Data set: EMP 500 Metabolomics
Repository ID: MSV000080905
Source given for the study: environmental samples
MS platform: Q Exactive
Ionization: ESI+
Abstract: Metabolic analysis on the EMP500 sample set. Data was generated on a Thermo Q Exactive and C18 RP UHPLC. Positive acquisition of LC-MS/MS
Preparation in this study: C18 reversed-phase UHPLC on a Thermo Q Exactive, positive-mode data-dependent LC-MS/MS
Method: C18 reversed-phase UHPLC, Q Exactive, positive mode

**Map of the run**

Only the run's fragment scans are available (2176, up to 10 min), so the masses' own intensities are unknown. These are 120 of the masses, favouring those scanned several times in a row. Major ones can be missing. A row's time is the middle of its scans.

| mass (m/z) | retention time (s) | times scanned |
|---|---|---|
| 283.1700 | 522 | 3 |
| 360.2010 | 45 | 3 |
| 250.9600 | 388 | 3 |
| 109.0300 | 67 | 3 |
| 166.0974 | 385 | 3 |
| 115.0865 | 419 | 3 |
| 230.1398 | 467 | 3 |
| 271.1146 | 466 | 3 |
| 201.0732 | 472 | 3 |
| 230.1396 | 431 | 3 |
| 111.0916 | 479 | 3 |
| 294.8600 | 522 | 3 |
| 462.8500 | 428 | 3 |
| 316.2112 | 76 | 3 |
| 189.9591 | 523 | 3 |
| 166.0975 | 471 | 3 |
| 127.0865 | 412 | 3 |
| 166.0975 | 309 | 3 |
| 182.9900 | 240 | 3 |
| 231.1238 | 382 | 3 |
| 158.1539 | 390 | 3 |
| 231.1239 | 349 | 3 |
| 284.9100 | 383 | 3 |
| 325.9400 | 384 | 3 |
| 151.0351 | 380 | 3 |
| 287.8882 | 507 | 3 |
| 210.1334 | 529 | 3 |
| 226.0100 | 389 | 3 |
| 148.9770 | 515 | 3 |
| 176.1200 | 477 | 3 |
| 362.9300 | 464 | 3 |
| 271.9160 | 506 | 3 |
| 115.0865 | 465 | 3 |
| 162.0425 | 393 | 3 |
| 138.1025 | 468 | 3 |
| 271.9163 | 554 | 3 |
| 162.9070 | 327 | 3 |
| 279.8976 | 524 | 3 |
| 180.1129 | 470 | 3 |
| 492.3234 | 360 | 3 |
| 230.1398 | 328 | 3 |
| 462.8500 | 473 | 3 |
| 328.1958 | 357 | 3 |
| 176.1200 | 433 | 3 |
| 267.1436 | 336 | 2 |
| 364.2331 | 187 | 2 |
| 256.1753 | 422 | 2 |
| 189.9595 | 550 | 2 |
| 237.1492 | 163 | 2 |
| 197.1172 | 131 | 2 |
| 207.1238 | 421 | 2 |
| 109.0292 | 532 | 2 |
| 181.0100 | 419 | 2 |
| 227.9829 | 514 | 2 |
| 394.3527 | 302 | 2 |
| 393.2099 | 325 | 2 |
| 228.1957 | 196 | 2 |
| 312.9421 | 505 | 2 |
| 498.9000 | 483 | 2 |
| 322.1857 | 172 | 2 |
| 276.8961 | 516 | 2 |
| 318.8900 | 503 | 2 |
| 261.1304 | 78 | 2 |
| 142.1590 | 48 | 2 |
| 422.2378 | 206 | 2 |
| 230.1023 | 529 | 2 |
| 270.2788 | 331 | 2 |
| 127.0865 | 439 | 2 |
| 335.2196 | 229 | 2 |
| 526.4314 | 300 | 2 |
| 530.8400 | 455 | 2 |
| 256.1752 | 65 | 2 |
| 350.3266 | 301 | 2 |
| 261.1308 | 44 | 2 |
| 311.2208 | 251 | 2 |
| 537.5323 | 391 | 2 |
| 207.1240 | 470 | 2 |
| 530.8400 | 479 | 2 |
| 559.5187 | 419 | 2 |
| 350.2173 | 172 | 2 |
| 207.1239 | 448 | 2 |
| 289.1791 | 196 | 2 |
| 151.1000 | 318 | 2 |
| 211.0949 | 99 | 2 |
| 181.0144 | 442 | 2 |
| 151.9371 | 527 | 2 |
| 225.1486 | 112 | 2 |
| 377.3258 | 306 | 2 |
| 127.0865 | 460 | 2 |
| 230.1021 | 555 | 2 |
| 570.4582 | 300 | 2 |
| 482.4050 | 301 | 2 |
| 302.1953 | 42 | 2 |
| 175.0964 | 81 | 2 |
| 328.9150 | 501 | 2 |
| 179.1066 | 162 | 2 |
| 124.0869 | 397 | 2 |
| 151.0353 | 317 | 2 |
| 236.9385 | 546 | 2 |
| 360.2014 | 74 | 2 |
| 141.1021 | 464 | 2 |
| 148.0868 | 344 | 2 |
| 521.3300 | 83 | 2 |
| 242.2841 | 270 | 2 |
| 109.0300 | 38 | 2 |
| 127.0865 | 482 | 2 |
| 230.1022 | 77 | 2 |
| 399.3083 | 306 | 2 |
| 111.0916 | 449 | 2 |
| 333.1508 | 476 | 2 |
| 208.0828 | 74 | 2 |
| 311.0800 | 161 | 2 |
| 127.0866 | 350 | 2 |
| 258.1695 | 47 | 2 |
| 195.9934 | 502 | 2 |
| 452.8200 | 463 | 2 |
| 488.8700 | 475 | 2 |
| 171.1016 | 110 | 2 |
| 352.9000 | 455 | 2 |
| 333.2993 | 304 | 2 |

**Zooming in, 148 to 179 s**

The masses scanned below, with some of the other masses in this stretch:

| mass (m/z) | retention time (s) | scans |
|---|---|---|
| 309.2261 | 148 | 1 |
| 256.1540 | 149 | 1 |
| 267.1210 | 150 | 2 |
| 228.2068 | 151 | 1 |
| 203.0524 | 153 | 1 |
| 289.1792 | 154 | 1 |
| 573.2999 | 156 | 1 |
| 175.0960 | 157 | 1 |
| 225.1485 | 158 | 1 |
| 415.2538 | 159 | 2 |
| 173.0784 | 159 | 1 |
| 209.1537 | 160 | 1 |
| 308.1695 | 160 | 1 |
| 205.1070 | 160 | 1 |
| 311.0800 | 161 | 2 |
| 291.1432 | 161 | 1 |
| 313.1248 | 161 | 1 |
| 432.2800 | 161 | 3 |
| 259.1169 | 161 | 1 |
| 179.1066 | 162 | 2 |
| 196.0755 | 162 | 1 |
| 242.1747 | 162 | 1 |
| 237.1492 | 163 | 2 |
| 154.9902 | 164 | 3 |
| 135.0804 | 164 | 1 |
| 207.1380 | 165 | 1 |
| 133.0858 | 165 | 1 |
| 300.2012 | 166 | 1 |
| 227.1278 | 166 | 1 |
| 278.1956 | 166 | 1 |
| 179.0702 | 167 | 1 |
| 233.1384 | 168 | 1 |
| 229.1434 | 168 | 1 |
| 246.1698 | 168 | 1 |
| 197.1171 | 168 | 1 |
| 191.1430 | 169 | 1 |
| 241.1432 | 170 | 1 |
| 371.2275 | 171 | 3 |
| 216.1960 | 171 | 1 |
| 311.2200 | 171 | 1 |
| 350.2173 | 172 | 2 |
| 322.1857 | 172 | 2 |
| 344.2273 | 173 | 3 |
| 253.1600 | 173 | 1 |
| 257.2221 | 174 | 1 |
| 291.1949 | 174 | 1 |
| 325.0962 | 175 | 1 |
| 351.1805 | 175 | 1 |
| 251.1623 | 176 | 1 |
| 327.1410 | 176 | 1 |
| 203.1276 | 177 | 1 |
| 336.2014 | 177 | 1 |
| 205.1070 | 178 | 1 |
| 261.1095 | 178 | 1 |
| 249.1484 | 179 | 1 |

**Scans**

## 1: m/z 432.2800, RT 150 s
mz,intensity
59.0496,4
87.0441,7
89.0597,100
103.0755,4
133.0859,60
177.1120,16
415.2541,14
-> Likely Nonaethylene glycol, OCCOCCOCCOCCOCCOCCOCCOCCOCCO (C18H38O10, [M+NH4]+). Likely class: Organooxygen compounds.
Structure candidates for C18H38O10 [M+NH4]+, most likely first: Nonaethylene glycol, OCCOCCOCCOCCOCCOCCOCCOCCOCCO: 0.88; not listed: 0.12
Peaks: 59.0496: C3H7O+; 87.0441: C4H7O2+; 89.0597: C4H9O2+; 133.0859: C6H13O3+; 177.1120: C8H17O4+; 415.2541: C18H39O10+ (NH3 lost)

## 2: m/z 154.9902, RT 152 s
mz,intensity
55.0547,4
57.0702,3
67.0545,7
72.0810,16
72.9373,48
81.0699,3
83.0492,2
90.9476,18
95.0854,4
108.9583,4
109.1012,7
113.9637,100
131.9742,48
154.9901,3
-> Reads as inorganic or metal-containing ion.

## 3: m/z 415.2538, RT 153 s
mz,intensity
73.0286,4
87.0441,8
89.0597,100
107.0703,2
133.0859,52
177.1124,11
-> Tentatively Nonaethylene glycol, OCCOCCOCCOCCOCCOCCOCCOCCOCCO (C18H38O10, [M+H]+). Likely class: Organooxygen compounds.
Structure candidates for C18H38O10 [M+H]+, most likely first: Nonaethylene glycol, OCCOCCOCCOCCOCCOCCOCCOCCOCCO: 0.66; not listed: 0.34
Peaks: 87.0441: C4H7O2+; 89.0597: C4H9O2+; 133.0859: C6H13O3+; 177.1124: C8H17O4+

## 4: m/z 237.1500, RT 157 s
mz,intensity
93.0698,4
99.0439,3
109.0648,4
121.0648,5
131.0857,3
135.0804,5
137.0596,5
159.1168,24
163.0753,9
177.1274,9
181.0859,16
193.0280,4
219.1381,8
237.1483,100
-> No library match. No formula scored well. Fragments with one fitting formula: 159.1168 C12H15+, 135.0804 C9H11O+, 131.0857 C10H11+, 121.0648 C8H9O+, 109.0648 C7H9O+, 99.0439 C5H7O2+, 93.0698 C7H9+.

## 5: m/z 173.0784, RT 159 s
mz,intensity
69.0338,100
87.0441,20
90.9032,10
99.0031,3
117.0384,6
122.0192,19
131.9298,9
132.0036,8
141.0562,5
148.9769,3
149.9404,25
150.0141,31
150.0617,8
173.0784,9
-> Best ion formula, uncertain: C6H14NaO4+. A better scan would help confirm this.
Structure candidates for C6H14O4 [M+Na]+, most likely first: Triethylene glycol, OCCOCCOCCO: 0.12; 2,4-dimethoxybutane-1,3-diol, COCC(O)C(CO)OC: 0.06; 4-ethoxybutane-1,2,3-triol, CCOCC(O)C(O)CO: 0.05; 3,4-dimethoxybutane-1,2-diol, COCC(OC)C(O)CO: 0.05; 3-methoxypentane-1,2,4-triol, COC(C(C)O)C(O)CO: 0.03; not listed: 0.69
Peaks: 69.0338: C4H5O+; 87.0441: C4H7O2+; 173.0784: C6H14NaO4+ (precursor)

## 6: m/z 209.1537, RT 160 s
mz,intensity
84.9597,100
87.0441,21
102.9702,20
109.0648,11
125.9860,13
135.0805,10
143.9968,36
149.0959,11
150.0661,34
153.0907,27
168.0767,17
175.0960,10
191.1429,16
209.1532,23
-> C13H21O2+; most likely C13H20O2 as [M+H]+. No structure assigned.

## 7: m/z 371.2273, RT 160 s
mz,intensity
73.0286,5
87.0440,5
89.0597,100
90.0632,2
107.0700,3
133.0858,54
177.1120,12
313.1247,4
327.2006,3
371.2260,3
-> Composition C16H35O9+; not identified further.
Peaks: 73.0286: C3H5O2+; 87.0440: C4H7O2+; 89.0597: C4H9O2+; 133.0858: C6H13O3+; 177.1120: C8H17O4+ (C8H18O5 lost); 371.2260: C16H35O9+ (precursor)

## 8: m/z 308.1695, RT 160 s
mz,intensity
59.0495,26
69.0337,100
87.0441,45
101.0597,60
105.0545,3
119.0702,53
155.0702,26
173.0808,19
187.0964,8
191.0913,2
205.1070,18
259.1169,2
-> C13H26NO7+; most likely C13H22O7 as [M+NH4]+. No structure assigned. Likely class: Carboxylic acids and derivatives.
Structure candidates for C13H22O7 [M+NH4]+, most likely first: COC(=O)CC(C)OC(=O)CC(C)OC(=O)CC(C)O: 0.46; not listed: 0.54
Peaks: 59.0495: C3H7O+; 69.0337: C4H5O+; 87.0441: C4H7O2+; 101.0597: C5H9O2+; 119.0702: C5H11O3+ (C8H15NO4 lost); 155.0702: C8H11O3+; 173.0808: C8H13O4+ (C5H13NO3 lost); 187.0964: C9H15O4+ (C4H11NO3 lost); 205.1070: C9H17O5+ (C4H9NO2 lost)

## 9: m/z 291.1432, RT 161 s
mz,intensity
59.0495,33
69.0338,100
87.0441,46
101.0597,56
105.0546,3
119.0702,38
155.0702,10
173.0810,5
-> Comes out with scan 8, and together they fit one molecule, C13H22O7, as [M+NH4]+ there and [M+H]+ here. Tentatively COC(=O)CC(C)OC(=O)CC(C)OC(=O)CC(C)O (C13H22O7, [M+H]+). Likely class: Carboxylic acids and derivatives.
Structure candidates for C13H22O7 [M+H]+, most likely first: COC(=O)CC(C)OC(=O)CC(C)OC(=O)CC(C)O: 0.54; 3-[3-(4-hydroxybutanoyloxy)pentanoyloxy]butanoic acid, CCC(CC(=O)OC(C)CC(=O)O)OC(=O)CCCO: 0.04; not listed: 0.42
Peaks: 59.0495: C3H7O+; 69.0338: C4H5O+; 87.0441: C4H7O2+; 101.0597: C5H9O2+ (C8H14O5 lost); 119.0702: C5H11O3+ (C8H12O4 lost); 155.0702: C8H11O3+ (C5H12O4 lost); 173.0810: C8H13O4+ (C5H10O3 lost)

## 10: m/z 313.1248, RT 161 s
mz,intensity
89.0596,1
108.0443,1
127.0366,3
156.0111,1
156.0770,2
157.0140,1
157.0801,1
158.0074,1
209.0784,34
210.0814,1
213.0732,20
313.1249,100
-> Appears at about the same time as scan 9, and together they fit one molecule, C13H22O7, as [M+H]+ there and [M+Na]+ here. Tentatively COC(=O)CC(C)OC(=O)CC(C)OC(=O)CC(C)O (C13H22O7, [M+Na]+).
Structure candidates for C13H22O7 [M+Na]+, most likely first: COC(=O)CC(C)OC(=O)CC(C)OC(=O)CC(C)O: 0.61; not listed: 0.39
Peaks: 127.0366: C4H8NaO3+ (C9H14O4 lost); 209.0784: C9H14NaO4+ (C4H8O3 lost); 213.0732: C8H14NaO5+ (C5H8O2 lost); 313.1249: C13H22NaO7+ (precursor)

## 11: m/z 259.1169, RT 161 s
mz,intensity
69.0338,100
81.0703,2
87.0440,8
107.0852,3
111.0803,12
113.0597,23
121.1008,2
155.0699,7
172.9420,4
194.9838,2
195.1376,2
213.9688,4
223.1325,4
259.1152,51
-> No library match. Formula candidates: C12H19O6+ 0.49. Losses from the precursor: C6H10O4 to 113.0597. Fragments with one fitting formula: 113.0597 C6H9O2+, 111.0803 C7H11O+, 87.0440 C4H7O2+, 69.0338 C4H5O+.

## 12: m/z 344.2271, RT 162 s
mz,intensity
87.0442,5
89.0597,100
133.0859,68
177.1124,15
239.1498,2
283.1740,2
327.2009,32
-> heptaethylene glycol, OCCOCCOCCOCCOCCOCCOCCO; C14H30O8, [M+NH4]+. No standard was run. Likely class: Organooxygen compounds.
Structure candidates for C14H30O8 [M+NH4]+, most likely first: heptaethylene glycol, OCCOCCOCCOCCOCCOCCOCCO: 0.96; not listed: 0.04
Peaks: 87.0442: C4H7O2+; 89.0597: C4H9O2+; 133.0859: C6H13O3+; 177.1124: C8H17O4+; 327.2009: C14H31O8+ (NH3 lost)

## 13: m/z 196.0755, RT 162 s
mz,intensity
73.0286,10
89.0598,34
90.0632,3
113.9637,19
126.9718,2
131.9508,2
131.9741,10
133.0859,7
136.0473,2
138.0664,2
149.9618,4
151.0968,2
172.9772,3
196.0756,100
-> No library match. No formula scored well. Fragments with one fitting formula: 151.0968 C6H15O4+, 133.0859 C6H13O3+, 89.0598 C4H9O2+, 73.0286 C3H5O2+. Possible markers: 133.0859 (polyethylene glycol unit), 89.0598 (polyethylene glycol unit).

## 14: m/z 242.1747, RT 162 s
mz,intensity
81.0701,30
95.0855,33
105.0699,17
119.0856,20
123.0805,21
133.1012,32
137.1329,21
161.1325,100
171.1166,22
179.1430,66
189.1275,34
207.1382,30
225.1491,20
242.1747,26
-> Composition C13H24NO3+; not identified further.
Peaks: 81.0701: C6H9+ (C7H15NO3 lost); 95.0855: C7H11+ (C6H13NO3 lost); 105.0699: C8H9+; 119.0856: C9H11+; 123.0805: C8H11O+ (C5H13NO2 lost); 133.1012: C10H13+; 137.1329: C10H17+ (C3H7NO3 lost); 161.1325: C12H17+; 171.1166: C13H15+; 179.1430: C12H19O+ (CH5NO2 lost); 189.1275: C13H17O+ (2 H2O + NH3 lost); 207.1382: C13H19O2+ (H2O + NH3 lost); 225.1491: C13H21O3+ (NH3 lost); 242.1747: C13H24NO3+ (precursor)

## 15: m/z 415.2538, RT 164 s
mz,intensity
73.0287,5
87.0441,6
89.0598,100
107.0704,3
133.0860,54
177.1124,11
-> Formula C18H38O10, ion [M+H]+. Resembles Nonaethylene glycol (OCCOCCOCCOCCOCCOCCOCCOCCOCCO) but not peak for peak; possibly an isomer.
Peaks: 87.0441: C4H7O2+; 89.0598: C4H9O2+; 107.0704: C4H11O3+; 133.0860: C6H13O3+; 177.1124: C8H17O4+

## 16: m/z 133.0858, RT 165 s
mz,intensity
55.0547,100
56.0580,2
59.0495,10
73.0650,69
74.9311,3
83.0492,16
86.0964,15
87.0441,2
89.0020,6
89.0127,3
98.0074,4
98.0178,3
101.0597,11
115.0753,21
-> The ion is best explained as C6H13O3+.
Peaks: 55.0547: C4H7+ (C2H6O3 lost); 59.0495: C3H7O+ (C3H6O2 lost); 73.0650: C4H9O+ (C2H4O2 lost); 83.0492: C5H7O+; 101.0597: C5H9O2+ (CH4O lost); 115.0753: C6H11O2+ (H2O lost)

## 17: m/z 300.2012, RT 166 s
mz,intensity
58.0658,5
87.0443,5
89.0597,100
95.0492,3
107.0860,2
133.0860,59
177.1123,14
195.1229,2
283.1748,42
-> Hexaethylene glycol, OCCOCCOCCOCCOCCOCCO; C12H26O7, [M+NH4]+. No standard was run. Likely class: Organooxygen compounds.
Structure candidates for C12H26O7 [M+NH4]+, most likely first: Hexaethylene glycol, OCCOCCOCCOCCOCCOCCO: 0.93; not listed: 0.07
Peaks: 87.0443: C4H7O2+; 89.0597: C4H9O2+; 133.0860: C6H13O3+; 283.1748: C12H27O7+ (NH3 lost)

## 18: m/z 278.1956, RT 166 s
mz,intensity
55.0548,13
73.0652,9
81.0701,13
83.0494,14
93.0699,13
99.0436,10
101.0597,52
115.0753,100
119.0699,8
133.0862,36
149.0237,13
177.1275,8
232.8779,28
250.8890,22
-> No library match. Formula candidates: C13H28NO5+ 0.41. Fragments with one fitting formula: 133.0862 C6H13O3+, 119.0699 C5H11O3+, 115.0753 C6H11O2+, 101.0597 C5H9O2+, 93.0699 C7H9+, 81.0701 C6H9+, 73.0652 C4H9O+, 55.0548 C4H7+. Possible markers: 133.0862 (polyethylene glycol unit).

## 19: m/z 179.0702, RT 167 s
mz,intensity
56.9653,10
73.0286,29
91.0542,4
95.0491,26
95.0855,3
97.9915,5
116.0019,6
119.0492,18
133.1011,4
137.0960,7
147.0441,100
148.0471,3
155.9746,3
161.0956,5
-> Composition C10H11O3+; not identified further.
Peaks: 73.0286: C3H5O2+ (C7H6O lost); 95.0491: C6H7O+ (C4H4O2 lost); 119.0492: C8H7O+ (C2H4O2 lost); 147.0441: C9H7O2+ (CH4O lost)

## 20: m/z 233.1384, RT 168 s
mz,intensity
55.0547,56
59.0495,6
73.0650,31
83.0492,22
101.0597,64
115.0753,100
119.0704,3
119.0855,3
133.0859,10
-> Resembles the [M+H]+ spectrum of Ethylene glycol diglycidyl ether (C(COCC1CO1)OCC1CO1, m/z 175.0965); the precursor differs by +C3H6O. That gives C11H20O5 ([M+H]+). The scaffold is a hypothesis.
Peaks: 55.0547: C4H7+ (C7H14O5 lost); 59.0495: C3H7O+ (C8H14O4 lost); 73.0650: C4H9O+ (C7H12O4 lost); 83.0492: C5H7O+ (C6H14O4 lost); 101.0597: C5H9O2+ (C6H12O3 lost); 115.0753: C6H11O2+ (C5H10O3 lost); 119.0704: C5H11O3+ (C6H10O2 lost); 133.0859: C6H13O3+ (C5H8O2 lost)

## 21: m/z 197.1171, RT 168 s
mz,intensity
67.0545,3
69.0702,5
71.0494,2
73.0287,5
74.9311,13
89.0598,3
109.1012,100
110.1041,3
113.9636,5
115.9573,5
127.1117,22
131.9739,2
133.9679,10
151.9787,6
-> Composition C11H17O3+; not identified further.
Peaks: 69.0702: C5H9+ (C6H8O3 lost); 73.0287: C3H5O2+ (C8H12O lost); 109.1012: C8H13+ (C3H4O3 lost); 127.1117: C8H15O+ (C3H2O2 lost)

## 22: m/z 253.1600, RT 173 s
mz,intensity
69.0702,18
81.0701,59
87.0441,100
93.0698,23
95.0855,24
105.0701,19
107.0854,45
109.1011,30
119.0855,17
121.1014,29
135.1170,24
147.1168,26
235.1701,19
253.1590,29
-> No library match. No formula scored well. Fragments with one fitting formula: 147.1168 C11H15+, 135.1170 C10H15+, 121.1014 C9H13+, 119.0855 C9H11+, 109.1011 C8H13+, 107.0854 C8H11+, 105.0701 C8H9+, 95.0855 C7H11+, 93.0698 C7H9+, 81.0701 C6H9+, 69.0702 C5H9+.

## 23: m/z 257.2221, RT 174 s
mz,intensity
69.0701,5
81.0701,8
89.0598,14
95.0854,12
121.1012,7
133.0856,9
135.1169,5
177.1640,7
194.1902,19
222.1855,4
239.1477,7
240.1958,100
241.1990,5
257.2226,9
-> Best ion formula, uncertain: C14H29N2O2+.
Peaks: 69.0701: C5H9+ (C9H20N2O2 lost); 81.0701: C6H9+ (C8H20N2O2 lost); 95.0854: C7H11+ (C7H18N2O2 lost); 121.1012: C9H13+; 135.1169: C10H15+; 177.1640: C13H21+; 194.1902: C13H24N+ (CH5NO2 lost); 222.1855: C14H24NO+ (H2O + NH3 lost); 240.1958: C14H26NO2+ (NH3 lost); 257.2226: C14H29N2O2+ (precursor)

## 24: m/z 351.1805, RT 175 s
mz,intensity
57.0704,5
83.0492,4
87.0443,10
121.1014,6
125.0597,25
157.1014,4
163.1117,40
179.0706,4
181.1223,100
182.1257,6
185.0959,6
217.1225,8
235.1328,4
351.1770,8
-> Best ion formula, uncertain: C19H27O6+.
Structure candidates for C19H26O6 [M+H]+, most likely first: CC(=CC=C(O)C(=O)O)C(=O)CCC1C(=O)CCC2(C)C(O)CCC12: 0.24; not listed: 0.76
Peaks: 57.0704: C4H9+; 87.0443: C4H7O2+; 121.1014: C9H13+; 125.0597: C7H9O2+; 163.1117: C11H15O+ (C8H12O5 lost); 181.1223: C11H17O2+ (C8H10O4 lost); 185.0959: C13H13O+ (C6H14O5 lost); 217.1225: C14H17O2+ (C5H10O4 lost); 351.1770: C19H27O6+ (precursor)

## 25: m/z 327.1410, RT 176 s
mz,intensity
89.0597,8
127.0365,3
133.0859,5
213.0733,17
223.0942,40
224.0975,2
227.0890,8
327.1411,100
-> C14H24NaO7+; most likely C14H24O7 as [M+Na]+. No structure assigned.
Structure candidates for C14H24O7 [M+Na]+, most likely first: CCOC(=O)CC(C)OC(=O)CC(C)OC(=O)CC(C)O: 0.23; 6-[4-(4-hydroxybutanoyloxy)butanoyloxy]hexanoic acid, O=C(O)CCCCCOC(=O)CCCOC(=O)CCCO: 0.03; not listed: 0.74
Peaks: 89.0597: C4H9O2+; 127.0365: C4H8NaO3+; 133.0859: C6H13O3+ (C8H11NaO4 lost); 213.0733: C8H14NaO5+ (C6H10O2 lost); 223.0942: C10H16NaO4+ (C4H8O3 lost); 227.0890: C9H16NaO5+ (C5H8O2 lost); 327.1411: C14H24NaO7+ (precursor)

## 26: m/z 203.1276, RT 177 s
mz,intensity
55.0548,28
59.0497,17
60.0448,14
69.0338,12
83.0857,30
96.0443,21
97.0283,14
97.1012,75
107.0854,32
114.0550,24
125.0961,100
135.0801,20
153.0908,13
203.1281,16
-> C10H19O4+; most likely C10H18O4 as [M+H]+. No structure assigned.
Structure candidates for C10H18O4 [M+H]+, most likely first: COC(=O)CCCCCCCC(=O)O: 0.56; Sebacic acid, O=C(O)CCCCCCCCC(=O)O: 0.09; not listed: 0.35
Peaks: 55.0548: C4H7+ (C6H12O4 lost); 59.0497: C3H7O+ (C7H12O3 lost); 69.0338: C4H5O+ (C6H14O3 lost); 83.0857: C6H11+ (C4H8O4 lost); 97.0283: C5H5O2+; 97.1012: C7H13+ (C3H6O4 lost); 107.0854: C8H11+; 125.0961: C8H13O+ (C2H6O3 lost); 135.0801: C9H11O+; 153.0908: C9H13O2+; 203.1281: C10H19O4+ (precursor)

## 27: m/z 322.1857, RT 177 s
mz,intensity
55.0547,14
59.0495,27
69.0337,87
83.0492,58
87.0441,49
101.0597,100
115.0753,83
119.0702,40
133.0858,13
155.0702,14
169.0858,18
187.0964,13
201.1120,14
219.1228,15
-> Elutes with scan 25, and together they fit one molecule, C14H24O7, as [M+Na]+ there and [M+NH4]+ here. So this ion is probably C14H28NO7+.
Structure candidates for C14H24O7 [M+NH4]+, most likely first: COC(=O)CC(C)OC(=O)CC(C)OC(=O)CC(C)OC: 0.14; CCC(CC(=O)OC(C)CC(=O)OC)OC(=O)CC(C)O (in silico): 0.03; not listed: 0.83
Peaks: 55.0547: C4H7+; 59.0495: C3H7O+; 69.0337: C4H5O+; 83.0492: C5H7O+; 87.0441: C4H7O2+; 101.0597: C5H9O2+; 115.0753: C6H11O2+; 119.0702: C5H11O3+; 133.0858: C6H13O3+ (C8H15NO4 lost); 155.0702: C8H11O3+; 169.0858: C9H13O3+; 187.0964: C9H15O4+ (C5H13NO3 lost); 201.1120: C10H17O4+ (C4H11NO3 lost); 219.1228: C10H19O5+ (C4H9NO2 lost)

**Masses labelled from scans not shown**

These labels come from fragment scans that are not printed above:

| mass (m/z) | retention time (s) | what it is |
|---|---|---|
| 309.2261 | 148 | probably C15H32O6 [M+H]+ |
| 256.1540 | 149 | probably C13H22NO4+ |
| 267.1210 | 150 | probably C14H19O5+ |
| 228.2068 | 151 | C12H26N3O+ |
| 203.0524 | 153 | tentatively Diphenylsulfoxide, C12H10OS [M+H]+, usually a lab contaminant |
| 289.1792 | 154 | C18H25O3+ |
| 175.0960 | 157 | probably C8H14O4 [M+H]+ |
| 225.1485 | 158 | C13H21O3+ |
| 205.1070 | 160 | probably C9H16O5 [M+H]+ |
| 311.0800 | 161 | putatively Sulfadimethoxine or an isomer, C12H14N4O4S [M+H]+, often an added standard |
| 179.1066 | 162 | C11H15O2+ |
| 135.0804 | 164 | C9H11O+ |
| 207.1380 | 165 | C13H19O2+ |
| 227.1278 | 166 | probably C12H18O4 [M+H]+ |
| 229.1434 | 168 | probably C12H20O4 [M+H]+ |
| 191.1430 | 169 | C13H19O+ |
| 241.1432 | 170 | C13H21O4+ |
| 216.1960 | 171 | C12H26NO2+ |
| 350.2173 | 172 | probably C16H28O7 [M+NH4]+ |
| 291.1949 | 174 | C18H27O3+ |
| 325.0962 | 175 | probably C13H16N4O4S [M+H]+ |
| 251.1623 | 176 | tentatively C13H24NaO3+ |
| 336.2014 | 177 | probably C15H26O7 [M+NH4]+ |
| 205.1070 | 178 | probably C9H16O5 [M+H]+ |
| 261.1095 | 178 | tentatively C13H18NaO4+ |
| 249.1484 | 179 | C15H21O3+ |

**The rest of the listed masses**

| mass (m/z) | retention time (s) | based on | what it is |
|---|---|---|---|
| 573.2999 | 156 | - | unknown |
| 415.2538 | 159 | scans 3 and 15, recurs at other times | tentatively Nonaethylene glycol, C18H38O10 [M+H]+, usually a lab contaminant (perhaps background, or a peak's tail) |
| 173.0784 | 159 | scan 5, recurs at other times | tentatively C6H14NaO4+ (perhaps background, or a peak's tail) |
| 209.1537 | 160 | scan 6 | probably C13H20O2 [M+H]+ |
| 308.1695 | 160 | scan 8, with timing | probably [M+NH4]+ of the molecule that gives 291.1432 (tentatively COC(=O)CC(C)OC(=O)CC(C)OC(=O)CC(C)O) |
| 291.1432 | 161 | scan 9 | tentatively COC(=O)CC(C)OC(=O)CC(C)OC(=O)CC(C)O, C13H22O7 [M+H]+ |
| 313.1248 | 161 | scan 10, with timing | probably [M+Na]+ of the molecule that gives 291.1432 (tentatively COC(=O)CC(C)OC(=O)CC(C)OC(=O)CC(C)O) |
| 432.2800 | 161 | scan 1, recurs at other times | likely Nonaethylene glycol, C18H38O10 [M+NH4]+, usually a lab contaminant (perhaps background, or a peak's tail) |
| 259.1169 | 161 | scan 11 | unknown |
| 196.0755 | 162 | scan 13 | unknown |
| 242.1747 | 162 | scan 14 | C13H24NO3+ |
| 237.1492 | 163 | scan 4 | unknown |
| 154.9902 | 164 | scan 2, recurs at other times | probably an inorganic or metal-containing ion (perhaps background, or a peak's tail) |
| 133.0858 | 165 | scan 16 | C6H13O3+ |
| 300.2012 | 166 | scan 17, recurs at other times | Hexaethylene glycol, C12H26O7 [M+NH4]+, usually a lab contaminant (perhaps background, or a peak's tail) |
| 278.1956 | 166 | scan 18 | unknown |
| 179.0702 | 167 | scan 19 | C10H11O3+ |
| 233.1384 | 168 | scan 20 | probably C11H20O5 [M+H]+ |
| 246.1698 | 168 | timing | probably [M+NH4]+ of the molecule that gives 229.1434 (C12H20O4) |
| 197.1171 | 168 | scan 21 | C11H17O3+ |
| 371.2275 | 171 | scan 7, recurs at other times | C16H35O9+ (perhaps background, or a peak's tail) |
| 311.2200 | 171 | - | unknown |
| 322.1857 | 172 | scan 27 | probably C14H24O7 [M+NH4]+ |
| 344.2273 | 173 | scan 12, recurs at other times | heptaethylene glycol, C14H30O8 [M+NH4]+, usually a lab contaminant (perhaps background, or a peak's tail) |
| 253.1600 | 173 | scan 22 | unknown |
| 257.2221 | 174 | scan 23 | tentatively C14H29N2O2+ |
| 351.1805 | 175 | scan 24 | tentatively C19H27O6+ |
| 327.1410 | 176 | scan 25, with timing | probably [M+Na]+ of the molecule that gives 322.1857 (C14H24O7) |
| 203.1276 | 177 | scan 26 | probably C10H18O4 [M+H]+ |

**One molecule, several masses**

- At 161 s, 3 masses probably come from one molecule, tentatively COC(=O)CC(C)OC(=O)CC(C)OC(=O)CC(C)O (C13H22O7): 291.1432 [M+H]+, 313.1248 [M+Na]+ and 308.1695 [M+NH4]+.
- At 168 s, 2 masses probably come from one molecule, C12H20O4: 229.1434 [M+H]+ and 246.1698 [M+NH4]+.
- At 172 s, 2 masses probably come from one molecule, C14H24O7: 322.1857 [M+NH4]+ and 327.1410 [M+Na]+.